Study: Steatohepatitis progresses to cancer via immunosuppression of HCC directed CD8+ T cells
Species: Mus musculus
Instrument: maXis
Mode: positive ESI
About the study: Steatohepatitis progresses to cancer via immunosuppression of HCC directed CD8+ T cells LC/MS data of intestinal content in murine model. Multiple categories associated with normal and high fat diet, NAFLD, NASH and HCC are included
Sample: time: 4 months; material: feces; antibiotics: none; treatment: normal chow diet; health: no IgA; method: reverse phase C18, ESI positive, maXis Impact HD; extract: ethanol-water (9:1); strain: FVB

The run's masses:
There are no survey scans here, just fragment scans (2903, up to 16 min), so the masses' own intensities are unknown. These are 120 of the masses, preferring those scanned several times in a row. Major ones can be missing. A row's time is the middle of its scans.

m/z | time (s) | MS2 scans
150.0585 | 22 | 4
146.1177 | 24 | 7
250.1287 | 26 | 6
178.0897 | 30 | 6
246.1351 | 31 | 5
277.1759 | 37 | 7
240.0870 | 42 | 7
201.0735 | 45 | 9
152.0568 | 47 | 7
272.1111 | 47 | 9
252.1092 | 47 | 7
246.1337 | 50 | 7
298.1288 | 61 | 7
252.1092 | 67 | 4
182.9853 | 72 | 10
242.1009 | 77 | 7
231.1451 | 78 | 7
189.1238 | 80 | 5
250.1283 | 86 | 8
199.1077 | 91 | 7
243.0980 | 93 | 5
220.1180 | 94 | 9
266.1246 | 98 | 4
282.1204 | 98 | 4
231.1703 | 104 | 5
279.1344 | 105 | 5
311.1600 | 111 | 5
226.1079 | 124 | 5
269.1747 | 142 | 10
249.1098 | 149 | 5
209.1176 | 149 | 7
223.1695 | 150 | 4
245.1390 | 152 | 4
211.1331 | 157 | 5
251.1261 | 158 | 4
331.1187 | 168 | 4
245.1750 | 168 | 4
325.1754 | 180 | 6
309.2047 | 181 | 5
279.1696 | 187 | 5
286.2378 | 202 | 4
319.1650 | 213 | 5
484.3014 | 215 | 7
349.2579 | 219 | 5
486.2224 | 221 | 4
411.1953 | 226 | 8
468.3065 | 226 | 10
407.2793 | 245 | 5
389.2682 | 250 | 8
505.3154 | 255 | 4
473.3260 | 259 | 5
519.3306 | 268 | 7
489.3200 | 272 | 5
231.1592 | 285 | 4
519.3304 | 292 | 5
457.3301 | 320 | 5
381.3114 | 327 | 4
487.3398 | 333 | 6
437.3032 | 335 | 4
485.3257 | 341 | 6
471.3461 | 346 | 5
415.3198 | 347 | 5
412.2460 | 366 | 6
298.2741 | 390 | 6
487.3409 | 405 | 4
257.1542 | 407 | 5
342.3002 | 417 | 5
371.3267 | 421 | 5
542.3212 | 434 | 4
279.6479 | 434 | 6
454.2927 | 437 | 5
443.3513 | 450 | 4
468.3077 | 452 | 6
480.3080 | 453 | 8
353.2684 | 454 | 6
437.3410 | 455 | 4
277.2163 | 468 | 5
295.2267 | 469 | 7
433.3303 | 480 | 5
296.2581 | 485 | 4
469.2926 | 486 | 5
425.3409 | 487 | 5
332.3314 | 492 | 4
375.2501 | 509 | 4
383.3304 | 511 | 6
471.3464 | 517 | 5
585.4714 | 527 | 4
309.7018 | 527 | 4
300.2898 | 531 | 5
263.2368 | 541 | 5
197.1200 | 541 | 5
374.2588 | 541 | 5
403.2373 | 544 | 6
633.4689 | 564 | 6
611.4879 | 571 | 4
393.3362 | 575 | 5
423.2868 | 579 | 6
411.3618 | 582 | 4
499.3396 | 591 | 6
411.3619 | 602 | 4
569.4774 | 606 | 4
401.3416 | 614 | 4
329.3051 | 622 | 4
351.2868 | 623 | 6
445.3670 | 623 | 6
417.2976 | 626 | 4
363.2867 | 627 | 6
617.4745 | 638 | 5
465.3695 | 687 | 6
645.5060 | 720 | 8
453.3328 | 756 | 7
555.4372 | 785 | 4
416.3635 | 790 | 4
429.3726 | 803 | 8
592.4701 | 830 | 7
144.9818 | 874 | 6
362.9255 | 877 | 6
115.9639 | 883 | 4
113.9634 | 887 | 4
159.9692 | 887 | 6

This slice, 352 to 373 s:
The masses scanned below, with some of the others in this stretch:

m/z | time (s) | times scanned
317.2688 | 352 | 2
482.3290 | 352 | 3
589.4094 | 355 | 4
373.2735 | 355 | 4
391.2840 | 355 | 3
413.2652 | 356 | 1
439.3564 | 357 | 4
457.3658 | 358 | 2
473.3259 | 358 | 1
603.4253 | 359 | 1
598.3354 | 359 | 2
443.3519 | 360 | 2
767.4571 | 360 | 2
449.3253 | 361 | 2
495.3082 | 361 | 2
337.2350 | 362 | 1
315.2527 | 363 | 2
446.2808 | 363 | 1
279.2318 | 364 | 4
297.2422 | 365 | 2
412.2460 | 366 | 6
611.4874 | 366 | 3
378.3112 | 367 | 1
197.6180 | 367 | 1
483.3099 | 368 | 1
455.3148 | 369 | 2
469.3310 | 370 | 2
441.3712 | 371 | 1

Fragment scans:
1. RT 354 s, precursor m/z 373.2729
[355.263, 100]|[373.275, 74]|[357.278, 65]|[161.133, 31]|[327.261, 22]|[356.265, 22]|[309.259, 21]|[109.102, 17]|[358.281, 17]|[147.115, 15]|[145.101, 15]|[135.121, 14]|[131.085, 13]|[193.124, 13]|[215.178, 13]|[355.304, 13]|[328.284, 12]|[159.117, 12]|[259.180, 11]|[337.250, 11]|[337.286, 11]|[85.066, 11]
Ion formula C24H37O3+; adduct and structure open.

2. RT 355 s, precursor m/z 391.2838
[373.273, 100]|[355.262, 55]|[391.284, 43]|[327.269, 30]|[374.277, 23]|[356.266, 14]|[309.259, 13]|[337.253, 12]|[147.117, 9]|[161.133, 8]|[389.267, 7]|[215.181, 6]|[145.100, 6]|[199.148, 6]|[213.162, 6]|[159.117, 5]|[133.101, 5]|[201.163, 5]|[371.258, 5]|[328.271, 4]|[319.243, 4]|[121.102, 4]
Tentatively 12-Ketolithocholic acid, CC(CCC(=O)O)C1CCC2C3CCC4CC(O)CCC4(C)C3CC(=O)C12C (C24H38O4, [M+H]+). Estimated probability 0.53. Likely class: Steroids and steroid derivatives.
Annotated peaks: 133.101 C10H13+; 147.117 C11H15+; 159.117 C12H15+; 161.133 C12H17+; 199.148 C15H19+; 201.163 C15H21+; 319.243 C24H31+; 327.269 C23H35O+; 337.253 C24H33O+; 355.262 C24H35O2+; 373.273 C24H37O3+; 391.284 C24H39O4+ (precursor)
Structure candidates for C24H38O4 [M+H]+, most likely first: 12-Ketolithocholic acid, CC(CCC(=O)O)C1CCC2C3CCC4CC(O)CCC4(C)C3CC(=O)C12C, p=0.53; CC(CCC(=O)O)C1CCC2C3CCC4CCCCC4(C)C3C(=O)C(O)C12C, p=0.07; 3beta-Hydroxy-11-oxo-5beta-cholan-24-oic Acid, CC(CCC(=O)O)C1CCC2C3CCC4CC(O)CCC4(C)C3C(=O)CC12C, p=0.04; 3a,7k-chenodeoxy-cholic-acid, CC(CCC(=O)O)C1CCC2C3C(=O)CC4CC(O)CCC4(C)C3CCC12C, p=0.04; 7beta-Hydroxy-12-oxo-5beta-cholan-24-oic Acid, CC(CCC(=O)O)C1CCC2C3C(O)CC4CCCCC4(C)C3CC(=O)C12C, p=0.04; none of these, p=0.28

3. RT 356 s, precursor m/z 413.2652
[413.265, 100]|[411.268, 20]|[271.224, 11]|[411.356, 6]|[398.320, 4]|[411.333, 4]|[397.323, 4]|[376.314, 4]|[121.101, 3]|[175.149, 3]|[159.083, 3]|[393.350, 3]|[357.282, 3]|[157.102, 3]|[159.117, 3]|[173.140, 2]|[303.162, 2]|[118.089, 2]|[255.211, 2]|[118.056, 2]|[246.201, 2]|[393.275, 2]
Tentative composition C24H38NaO4+. Another ion of the same compound would help confirm this.

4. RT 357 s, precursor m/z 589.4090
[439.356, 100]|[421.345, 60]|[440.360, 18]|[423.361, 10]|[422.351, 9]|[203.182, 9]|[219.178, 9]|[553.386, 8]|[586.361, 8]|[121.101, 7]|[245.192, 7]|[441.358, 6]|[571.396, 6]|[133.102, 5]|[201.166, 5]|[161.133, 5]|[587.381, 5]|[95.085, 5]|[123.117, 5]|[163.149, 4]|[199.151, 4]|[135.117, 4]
Likely formula C35H56O7 ([M+H]+, ion C35H57O7+). Estimated probability 0.73.
Annotated peaks: 95.085 C7H11+; 121.101 C9H13+; 123.117 C9H15+; 135.117 C10H15+; 161.133 C12H17+; 163.149 C12H19+; 421.345 C30H45O+; 423.361 C30H47O+; 439.356 C30H47O2+

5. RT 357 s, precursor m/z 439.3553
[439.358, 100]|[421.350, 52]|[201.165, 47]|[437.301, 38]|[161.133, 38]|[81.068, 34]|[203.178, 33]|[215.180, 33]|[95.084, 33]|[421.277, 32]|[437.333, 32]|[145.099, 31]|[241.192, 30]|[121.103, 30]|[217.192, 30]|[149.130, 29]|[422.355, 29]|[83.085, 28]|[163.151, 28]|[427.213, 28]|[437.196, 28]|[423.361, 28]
Ion formula C30H47O2+; adduct and structure open. A better scan would help confirm this.

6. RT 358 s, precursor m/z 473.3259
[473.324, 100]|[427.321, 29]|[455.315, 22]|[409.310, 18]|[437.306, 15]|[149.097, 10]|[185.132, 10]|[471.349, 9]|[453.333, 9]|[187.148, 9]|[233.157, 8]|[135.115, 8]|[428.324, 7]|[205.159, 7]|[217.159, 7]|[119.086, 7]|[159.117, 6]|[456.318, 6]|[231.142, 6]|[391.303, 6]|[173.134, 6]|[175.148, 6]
Ion formula C29H45O5+; adduct and structure open. Estimated probability 1.00.
Annotated peaks: 119.086 C9H11+; 149.097 C10H13O+; 159.117 C12H15+; 175.148 C13H19+; 185.132 C14H17+; 187.148 C14H19+; 205.159 C14H21O+; 217.159 C15H21O+; 409.310 C28H41O2+; 427.321 C28H43O3+; 437.306 C29H41O3+; 455.315 C29H43O4+; 473.324 C29H45O5+ (precursor)

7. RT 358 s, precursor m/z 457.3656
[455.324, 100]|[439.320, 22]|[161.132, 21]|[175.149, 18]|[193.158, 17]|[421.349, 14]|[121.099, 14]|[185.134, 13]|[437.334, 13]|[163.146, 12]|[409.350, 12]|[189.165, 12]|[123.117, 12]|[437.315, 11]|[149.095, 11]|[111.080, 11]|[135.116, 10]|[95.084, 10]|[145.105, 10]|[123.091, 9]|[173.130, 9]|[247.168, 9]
Tentative composition C30H49O3+. A better scan would help confirm this.

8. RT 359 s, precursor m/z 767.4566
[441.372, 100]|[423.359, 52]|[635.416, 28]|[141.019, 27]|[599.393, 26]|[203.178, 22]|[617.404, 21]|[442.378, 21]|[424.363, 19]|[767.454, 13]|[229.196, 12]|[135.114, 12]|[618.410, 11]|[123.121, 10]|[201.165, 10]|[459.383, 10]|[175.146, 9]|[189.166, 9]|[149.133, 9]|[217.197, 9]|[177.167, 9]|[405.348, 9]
Ion formula C41H67O13+; adduct and structure open. A better scan would help confirm this. Estimated probability 0.92.
Annotated peaks: 141.019 C6H5O4+; 149.133 C11H17+; 201.165 C15H21+; 203.178 C15H23+; 441.372 C30H49O2+; 459.383 C30H51O3+; 599.393 C36H55O7+; 617.404 C36H57O8+; 635.416 C36H59O9+; 767.454 C41H67O13+ (precursor)

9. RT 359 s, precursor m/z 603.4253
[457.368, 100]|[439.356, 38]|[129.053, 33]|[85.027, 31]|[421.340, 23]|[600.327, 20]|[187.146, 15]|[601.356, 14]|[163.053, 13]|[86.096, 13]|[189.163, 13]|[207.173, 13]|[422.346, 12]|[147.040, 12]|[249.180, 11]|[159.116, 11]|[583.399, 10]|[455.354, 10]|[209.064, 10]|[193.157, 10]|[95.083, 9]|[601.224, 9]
Losses from the precursor: C6H10O4 to 457.368. Fragments with one fitting formula: 159.116 C12H15+, 86.096 C5H12N+. No formula scored well. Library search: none.

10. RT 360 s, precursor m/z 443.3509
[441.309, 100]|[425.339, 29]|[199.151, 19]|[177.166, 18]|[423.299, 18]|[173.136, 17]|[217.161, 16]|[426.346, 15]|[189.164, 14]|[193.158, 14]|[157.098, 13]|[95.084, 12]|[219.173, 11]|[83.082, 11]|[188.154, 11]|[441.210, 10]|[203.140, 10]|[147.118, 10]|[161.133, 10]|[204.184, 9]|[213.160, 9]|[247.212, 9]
Ion formula C29H47O3+; adduct and structure open. A better scan would help confirm this. Some main peaks are unassigned, so the spectrum may be mixed.

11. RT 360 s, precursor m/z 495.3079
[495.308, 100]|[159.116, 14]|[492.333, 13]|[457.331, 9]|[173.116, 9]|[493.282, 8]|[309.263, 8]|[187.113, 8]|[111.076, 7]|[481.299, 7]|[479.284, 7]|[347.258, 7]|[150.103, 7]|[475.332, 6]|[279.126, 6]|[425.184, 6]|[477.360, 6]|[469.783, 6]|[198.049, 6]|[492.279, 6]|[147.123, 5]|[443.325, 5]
Ion formula C29H44NaO5+; adduct and structure open. Another ion of the same compound would help confirm this.

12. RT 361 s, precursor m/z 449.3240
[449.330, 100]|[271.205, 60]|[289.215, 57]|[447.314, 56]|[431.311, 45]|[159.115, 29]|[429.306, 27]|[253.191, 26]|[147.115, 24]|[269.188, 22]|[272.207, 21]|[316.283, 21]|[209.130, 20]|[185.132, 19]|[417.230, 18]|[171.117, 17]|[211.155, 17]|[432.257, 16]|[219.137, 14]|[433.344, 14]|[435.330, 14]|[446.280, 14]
Fragments with one fitting formula: 171.117 C13H15+. No formula scored well. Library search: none.

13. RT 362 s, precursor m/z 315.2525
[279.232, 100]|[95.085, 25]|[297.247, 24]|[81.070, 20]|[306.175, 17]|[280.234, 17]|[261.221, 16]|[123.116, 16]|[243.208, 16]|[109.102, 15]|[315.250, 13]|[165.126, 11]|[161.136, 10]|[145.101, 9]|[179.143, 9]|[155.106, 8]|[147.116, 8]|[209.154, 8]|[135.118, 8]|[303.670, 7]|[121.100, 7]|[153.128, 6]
Ion formula C18H35O4+; adduct and structure open. A better scan would help confirm this. Estimated probability 0.94.
Annotated peaks: 81.070 C6H9+; 95.085 C7H11+; 109.102 C8H13+; 135.118 C10H15+; 145.101 C11H13+; 147.116 C11H15+; 155.106 C9H15O2+; 261.221 C18H29O+; 279.232 C18H31O2+; 315.250 C18H35O4+ (precursor)

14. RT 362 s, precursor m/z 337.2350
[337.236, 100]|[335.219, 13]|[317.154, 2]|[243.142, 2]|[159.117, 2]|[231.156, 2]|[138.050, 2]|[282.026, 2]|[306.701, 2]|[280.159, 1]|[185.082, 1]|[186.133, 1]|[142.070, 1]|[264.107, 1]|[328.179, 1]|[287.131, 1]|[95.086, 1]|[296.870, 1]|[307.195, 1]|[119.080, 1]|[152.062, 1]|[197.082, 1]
Tentative composition C18H34NaO4+. Another ion of the same compound would help confirm this.

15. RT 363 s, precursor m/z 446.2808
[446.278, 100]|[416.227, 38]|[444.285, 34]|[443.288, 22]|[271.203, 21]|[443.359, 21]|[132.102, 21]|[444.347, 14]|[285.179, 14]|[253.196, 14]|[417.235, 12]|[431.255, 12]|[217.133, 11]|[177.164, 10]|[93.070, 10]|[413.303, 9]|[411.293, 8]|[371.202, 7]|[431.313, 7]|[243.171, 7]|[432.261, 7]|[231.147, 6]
Fragments with one fitting formula: 93.070 C7H9+. No formula scored well. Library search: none.

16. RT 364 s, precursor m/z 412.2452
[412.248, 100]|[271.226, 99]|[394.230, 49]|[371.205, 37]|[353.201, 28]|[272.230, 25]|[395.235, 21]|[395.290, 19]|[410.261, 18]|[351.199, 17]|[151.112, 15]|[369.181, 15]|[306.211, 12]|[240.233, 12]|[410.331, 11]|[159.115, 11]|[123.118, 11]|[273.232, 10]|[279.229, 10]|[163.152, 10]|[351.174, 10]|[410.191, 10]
lysophosphatidylethanolamine; LPE 13:0; C18H38NO7P; [M+H]+. The spectrum gives chain length, not branching or attachment site.
Annotated peaks: 151.112 C10H15O+; 240.233 C15H30NO+; 271.226 C16H31O3+; 412.248 C18H39NO7P+ (precursor)

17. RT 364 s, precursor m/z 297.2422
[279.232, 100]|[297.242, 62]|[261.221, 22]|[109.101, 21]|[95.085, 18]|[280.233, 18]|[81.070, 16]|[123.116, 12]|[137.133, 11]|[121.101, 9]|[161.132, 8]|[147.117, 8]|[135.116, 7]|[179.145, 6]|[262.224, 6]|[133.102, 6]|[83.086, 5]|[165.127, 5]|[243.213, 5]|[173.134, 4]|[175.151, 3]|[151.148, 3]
Ion formula C18H33O3+; adduct and structure open. Estimated probability 1.00.
Annotated peaks: 81.070 C6H9+; 83.086 C6H11+; 95.085 C7H11+; 109.101 C8H13+; 121.101 C9H13+; 123.116 C9H15+; 133.102 C10H13+; 135.116 C10H15+; 137.133 C10H17+; 147.117 C11H15+; 161.132 C12H17+; 165.127 C11H17O+; 261.221 C18H29O+; 279.232 C18H31O2+; 297.242 C18H33O3+ (precursor)

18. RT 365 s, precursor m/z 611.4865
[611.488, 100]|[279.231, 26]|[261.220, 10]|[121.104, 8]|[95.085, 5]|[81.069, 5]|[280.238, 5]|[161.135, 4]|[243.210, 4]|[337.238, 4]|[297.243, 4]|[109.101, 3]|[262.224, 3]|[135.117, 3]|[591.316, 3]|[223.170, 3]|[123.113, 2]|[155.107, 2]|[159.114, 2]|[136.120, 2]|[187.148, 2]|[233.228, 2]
Tentative composition C36H67O7+. A better scan would help confirm this.

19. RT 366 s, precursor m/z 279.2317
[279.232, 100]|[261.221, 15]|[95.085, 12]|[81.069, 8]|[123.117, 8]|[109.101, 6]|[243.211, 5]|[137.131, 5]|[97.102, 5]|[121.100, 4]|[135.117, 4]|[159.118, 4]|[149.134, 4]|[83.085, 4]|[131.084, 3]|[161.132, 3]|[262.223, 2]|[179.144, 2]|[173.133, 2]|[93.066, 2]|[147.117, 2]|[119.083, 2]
Likely the lipid FA 18:3 (C18H30O2, [M+H]+). Estimated probability 0.78.
Annotated peaks: 81.069 C6H9+; 83.085 C6H11+; 95.085 C7H11+; 97.102 C7H13+; 109.101 C8H13+; 123.117 C9H15+; 135.117 C10H15+; 147.117 C11H15+; 161.132 C12H17+; 243.211 C18H27+; 261.221 C18H29O+; 279.232 C18H31O2+ (precursor)

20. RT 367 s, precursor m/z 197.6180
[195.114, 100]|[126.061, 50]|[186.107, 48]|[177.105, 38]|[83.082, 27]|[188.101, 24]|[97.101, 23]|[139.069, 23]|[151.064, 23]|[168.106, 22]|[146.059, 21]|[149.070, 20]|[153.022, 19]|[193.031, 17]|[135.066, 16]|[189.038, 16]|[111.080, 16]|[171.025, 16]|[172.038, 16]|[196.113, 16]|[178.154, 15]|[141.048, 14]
No formula scored well. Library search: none.

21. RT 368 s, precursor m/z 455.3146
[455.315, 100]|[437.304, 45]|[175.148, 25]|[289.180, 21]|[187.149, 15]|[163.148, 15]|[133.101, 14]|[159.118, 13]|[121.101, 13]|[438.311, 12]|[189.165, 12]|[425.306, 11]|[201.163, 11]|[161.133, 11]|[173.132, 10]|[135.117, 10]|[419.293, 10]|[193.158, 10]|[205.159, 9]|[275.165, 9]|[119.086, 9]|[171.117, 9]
Ion formula C29H43O4+; adduct and structure open. Estimated probability 1.00.
Annotated peaks: 119.086 C9H11+; 121.101 C9H13+; 133.101 C10H13+; 135.117 C10H15+; 161.133 C12H17+; 163.148 C12H19+; 171.117 C13H15+; 173.132 C13H17+; 175.148 C13H19+; 187.149 C14H19+; 193.158 C13H21O+; 201.163 C15H21+; 205.159 C14H21O+; 289.180 C18H25O3+; 419.293 C29H39O2+; 437.304 C29H41O3+; 438.311 C29H42O3+•; 455.315 C29H43O4+ (precursor)

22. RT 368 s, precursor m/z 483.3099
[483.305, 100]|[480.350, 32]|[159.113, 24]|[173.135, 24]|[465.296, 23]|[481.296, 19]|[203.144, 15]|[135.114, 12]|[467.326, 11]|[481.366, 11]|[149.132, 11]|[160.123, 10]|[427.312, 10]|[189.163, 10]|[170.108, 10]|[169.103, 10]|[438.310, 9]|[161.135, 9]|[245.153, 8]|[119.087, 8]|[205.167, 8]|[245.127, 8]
Fragments with one fitting formula: 159.113 C7H15N2O2+, 149.132 C11H17+. No formula scored well. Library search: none.

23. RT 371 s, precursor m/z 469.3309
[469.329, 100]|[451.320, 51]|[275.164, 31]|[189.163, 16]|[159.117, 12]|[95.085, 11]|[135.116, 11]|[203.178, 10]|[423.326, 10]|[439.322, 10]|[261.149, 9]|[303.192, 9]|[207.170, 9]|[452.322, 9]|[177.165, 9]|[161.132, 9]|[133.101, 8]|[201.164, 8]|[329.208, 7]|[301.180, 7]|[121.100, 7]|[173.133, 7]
Ion formula C30H45O4+; adduct and structure open. Estimated probability 1.00.
Annotated peaks: 95.085 C7H11+; 133.101 C10H13+; 135.116 C10H15+; 159.117 C12H15+; 161.132 C12H17+; 173.133 C13H17+; 177.165 C13H21+; 189.163 C14H21+; 201.164 C15H21+; 261.149 C16H21O3+; 275.164 C17H23O3+; 301.180 C19H25O3+; 423.326 C29H43O2+; 451.320 C30H43O3+; 469.329 C30H45O4+ (precursor)

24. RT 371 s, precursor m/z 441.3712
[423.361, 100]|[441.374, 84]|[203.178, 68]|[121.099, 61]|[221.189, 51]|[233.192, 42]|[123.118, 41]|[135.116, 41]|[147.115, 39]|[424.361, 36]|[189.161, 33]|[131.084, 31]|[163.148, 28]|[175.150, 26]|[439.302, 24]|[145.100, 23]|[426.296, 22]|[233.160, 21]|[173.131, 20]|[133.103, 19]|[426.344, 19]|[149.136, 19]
Tentative composition C30H49O2+.

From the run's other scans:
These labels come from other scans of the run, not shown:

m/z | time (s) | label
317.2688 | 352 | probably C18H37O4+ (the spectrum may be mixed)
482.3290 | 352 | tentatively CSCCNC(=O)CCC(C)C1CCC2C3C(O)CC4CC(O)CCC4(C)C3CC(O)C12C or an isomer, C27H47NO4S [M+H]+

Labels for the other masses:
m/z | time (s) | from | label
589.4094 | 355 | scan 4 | probably C35H56O7 [M+H]+
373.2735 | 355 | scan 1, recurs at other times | probably C24H37O3+ (perhaps background, or a peak's tail)
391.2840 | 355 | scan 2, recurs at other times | tentatively 12-Ketolithocholic acid, C24H38O4 [M+H]+ (perhaps background, or a peak's tail)
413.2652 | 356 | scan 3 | tentatively C24H38NaO4+
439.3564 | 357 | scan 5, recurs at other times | probably C30H47O2+ (perhaps background, or a peak's tail)
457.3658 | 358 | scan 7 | tentatively C30H49O3+
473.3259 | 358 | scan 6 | C29H45O5+
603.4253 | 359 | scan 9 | unlabelled
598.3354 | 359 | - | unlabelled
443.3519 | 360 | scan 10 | probably C29H47O3+ (the spectrum may be mixed)
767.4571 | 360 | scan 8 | probably C41H67O13+
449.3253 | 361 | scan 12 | unlabelled
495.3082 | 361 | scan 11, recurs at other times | probably C29H44NaO5+ (perhaps background, or a peak's tail)
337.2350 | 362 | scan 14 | tentatively C18H34NaO4+
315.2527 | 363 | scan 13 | probably C18H35O4+
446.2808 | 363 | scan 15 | unlabelled
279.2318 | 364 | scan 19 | likely FA 18:3, C18H30O2 [M+H]+
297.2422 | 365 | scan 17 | C18H33O3+
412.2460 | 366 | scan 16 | LPE 13:0, C18H38NO7P [M+H]+
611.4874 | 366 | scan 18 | tentatively C36H67O7+
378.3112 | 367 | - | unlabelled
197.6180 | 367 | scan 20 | unlabelled
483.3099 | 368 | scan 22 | unlabelled
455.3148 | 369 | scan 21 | C29H43O4+
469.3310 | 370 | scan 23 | C30H45O4+
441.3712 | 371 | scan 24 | tentatively C30H49O2+